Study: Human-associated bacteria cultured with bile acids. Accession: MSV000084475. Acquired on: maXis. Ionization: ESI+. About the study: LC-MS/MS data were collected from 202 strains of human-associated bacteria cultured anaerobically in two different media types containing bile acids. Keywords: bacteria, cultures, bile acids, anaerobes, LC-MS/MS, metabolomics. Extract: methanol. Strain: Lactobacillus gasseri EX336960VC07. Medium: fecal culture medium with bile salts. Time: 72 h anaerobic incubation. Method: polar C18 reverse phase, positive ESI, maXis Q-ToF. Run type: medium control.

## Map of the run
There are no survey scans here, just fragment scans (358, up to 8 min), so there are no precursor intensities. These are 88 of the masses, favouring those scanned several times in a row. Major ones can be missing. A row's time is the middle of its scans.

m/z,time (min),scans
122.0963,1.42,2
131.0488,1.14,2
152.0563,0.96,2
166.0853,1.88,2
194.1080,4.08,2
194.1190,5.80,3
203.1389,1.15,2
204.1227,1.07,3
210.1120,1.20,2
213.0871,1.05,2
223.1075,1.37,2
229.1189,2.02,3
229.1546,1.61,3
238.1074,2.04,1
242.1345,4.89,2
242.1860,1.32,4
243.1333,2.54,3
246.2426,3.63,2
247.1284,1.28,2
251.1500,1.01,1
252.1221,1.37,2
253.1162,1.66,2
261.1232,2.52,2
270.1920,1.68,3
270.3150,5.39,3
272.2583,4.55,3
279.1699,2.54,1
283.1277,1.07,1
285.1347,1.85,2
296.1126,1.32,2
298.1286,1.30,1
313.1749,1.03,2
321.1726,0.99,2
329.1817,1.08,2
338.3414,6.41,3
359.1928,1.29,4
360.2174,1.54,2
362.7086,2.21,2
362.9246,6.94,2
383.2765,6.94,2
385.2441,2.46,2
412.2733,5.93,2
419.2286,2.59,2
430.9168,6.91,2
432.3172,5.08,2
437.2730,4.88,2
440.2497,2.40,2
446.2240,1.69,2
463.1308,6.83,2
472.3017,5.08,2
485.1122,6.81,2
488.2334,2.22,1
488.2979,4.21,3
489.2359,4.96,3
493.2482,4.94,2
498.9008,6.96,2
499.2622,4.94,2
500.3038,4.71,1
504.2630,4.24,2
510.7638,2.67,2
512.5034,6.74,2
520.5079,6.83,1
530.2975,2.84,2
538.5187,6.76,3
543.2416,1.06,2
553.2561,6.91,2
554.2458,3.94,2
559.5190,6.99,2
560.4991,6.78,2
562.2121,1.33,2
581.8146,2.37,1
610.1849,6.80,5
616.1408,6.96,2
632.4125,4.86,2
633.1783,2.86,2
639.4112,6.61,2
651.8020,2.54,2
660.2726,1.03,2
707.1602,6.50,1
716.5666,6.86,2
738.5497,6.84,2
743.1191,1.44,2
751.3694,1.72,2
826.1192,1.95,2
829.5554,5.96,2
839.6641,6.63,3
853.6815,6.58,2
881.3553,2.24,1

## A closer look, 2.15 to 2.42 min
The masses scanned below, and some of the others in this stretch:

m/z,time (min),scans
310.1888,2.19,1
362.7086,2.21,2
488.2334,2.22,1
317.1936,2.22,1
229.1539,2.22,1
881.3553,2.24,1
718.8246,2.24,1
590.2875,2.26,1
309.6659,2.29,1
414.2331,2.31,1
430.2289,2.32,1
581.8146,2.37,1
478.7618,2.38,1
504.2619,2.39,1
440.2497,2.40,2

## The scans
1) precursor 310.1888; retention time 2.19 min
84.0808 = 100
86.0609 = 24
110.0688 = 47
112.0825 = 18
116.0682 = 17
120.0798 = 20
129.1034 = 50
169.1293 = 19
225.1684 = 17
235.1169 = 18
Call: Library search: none. No confident formula. Low-mass fragments fit 120.0798 C8H10N+, 86.0609 C4H8NO+, 84.0808 C5H10N+. Possible markers: 120.0798 (phenylalanine immonium), 84.0808 (lysine or pipecolate immonium).

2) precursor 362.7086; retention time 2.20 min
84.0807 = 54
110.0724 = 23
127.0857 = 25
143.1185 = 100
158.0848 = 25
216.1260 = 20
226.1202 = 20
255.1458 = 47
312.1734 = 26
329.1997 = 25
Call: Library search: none. No confident formula. Low-mass fragments fit 143.1185 C7H15N2O+, 84.0807 C5H10N+. Possible markers: 84.0807 (lysine or pipecolate immonium).

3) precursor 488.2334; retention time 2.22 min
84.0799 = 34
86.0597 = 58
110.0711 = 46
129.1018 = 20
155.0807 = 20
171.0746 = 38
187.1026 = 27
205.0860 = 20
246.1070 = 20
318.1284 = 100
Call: Likely formula C24H33N5O4S ([M+H]+, ion C24H34N5O4S+). (p = 0.74).
Candidates for C24H33N5O4S [M+H]+, with the chance of each:
  Cc1ncsc1-c1ccc(CNC(=O)C2CC(O)CN2C(=O)C(NC(=O)CN)C(C)(C)C)cc1 (0.39)
  none of these (0.61)
Annotated peaks:
  205.0860: C12H13O3+
  171.0746: C5H9N5O2+•
  155.0807: C7H11N2O2+
  129.1018: C6H13N2O+
  110.0711: C5H8N3+
  86.0597: C4H8NO+
  84.0799: C5H10N+

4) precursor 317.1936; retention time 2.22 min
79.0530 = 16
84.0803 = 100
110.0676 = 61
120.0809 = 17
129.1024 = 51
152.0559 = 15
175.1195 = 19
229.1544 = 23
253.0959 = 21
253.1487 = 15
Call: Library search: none. No confident formula. Low-mass fragments fit 129.1024 C6H13N2O+, 120.0809 C8H10N+, 84.0803 C5H10N+. Possible markers: 120.0809 (phenylalanine immonium), 84.0803 (lysine or pipecolate immonium).

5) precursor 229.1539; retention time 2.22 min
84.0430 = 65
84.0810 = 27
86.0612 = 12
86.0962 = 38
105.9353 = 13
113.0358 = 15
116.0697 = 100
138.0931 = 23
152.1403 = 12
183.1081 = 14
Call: The ion is C11H21N2O3+. A better scan would help confirm this.

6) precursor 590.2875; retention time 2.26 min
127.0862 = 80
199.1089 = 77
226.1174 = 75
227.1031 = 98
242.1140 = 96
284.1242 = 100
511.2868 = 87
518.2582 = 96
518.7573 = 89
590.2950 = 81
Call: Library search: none. No confident formula.

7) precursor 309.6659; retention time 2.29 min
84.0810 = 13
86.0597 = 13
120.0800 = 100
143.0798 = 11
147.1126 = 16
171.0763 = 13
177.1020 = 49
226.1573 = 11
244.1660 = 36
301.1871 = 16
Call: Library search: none. No confident formula. Low-mass fragments fit 86.0597 C4H8NO+, 84.0810 C5H10N+.

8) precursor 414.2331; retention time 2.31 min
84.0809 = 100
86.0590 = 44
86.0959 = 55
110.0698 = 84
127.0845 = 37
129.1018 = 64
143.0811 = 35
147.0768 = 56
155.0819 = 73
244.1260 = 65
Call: Likely formula C18H31N5O6 ([M+H]+, ion C18H32N5O6+). A better scan would help confirm this. (p = 0.81).
Annotated peaks:
  244.1260: C5H18N5O6+
  155.0819: C7H11N2O2+
  147.0768: C5H11N2O3+
  143.0811: C6H11N2O2+
  129.1018: C6H13N2O+
  86.0959: C5H12N+
  84.0809: C5H10N+

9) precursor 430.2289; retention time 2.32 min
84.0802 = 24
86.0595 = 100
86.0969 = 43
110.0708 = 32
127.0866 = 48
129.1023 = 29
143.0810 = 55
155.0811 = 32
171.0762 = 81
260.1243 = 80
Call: Best ion formula, uncertain: C18H32N5O7+. (p = 0.58).
Annotated peaks:
  260.1243: C10H18N3O5+
  171.0762: C7H11N2O3+
  155.0811: C7H11N2O2+
  143.0810: C6H11N2O2+
  129.1023: C6H13N2O+
  127.0866: C6H11N2O+
  110.0708: C5H8N3+
  86.0969: C5H12N+
  86.0595: C4H8NO+
  84.0802: C5H10N+

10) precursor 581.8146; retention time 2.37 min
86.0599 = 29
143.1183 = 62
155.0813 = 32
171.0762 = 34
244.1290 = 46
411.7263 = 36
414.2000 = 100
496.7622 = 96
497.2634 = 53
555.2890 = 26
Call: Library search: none. No confident formula. Low-mass fragments fit 171.0762 C7H11N2O3+, 143.1183 C7H15N2O+, 86.0599 C4H8NO+.

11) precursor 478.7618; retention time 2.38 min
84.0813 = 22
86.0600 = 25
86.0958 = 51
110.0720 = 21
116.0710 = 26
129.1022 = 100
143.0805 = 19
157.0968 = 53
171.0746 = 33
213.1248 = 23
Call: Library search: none. No confident formula. Low-mass fragments fit 116.0710 C5H10NO2+, 86.0958 C5H12N+, 86.0600 C4H8NO+, 84.0813 C5H10N+. Possible markers: 86.0958 (leucine or isoleucine immonium), 84.0813 (lysine or pipecolate immonium).

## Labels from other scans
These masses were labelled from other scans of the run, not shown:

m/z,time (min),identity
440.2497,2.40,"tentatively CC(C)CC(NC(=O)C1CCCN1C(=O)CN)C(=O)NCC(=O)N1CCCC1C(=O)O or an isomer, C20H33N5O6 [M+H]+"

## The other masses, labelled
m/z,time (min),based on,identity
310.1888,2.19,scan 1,unassigned
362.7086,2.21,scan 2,unassigned
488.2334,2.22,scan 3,probably C24H33N5O4S [M+H]+
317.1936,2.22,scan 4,unassigned
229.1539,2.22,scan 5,probably C11H21N2O3+
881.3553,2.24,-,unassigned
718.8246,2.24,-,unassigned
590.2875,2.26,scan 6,unassigned
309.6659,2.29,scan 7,unassigned
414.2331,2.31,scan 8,probably C18H31N5O6 [M+H]+
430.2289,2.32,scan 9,tentatively C18H32N5O7+
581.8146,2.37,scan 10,unassigned
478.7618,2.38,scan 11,unassigned
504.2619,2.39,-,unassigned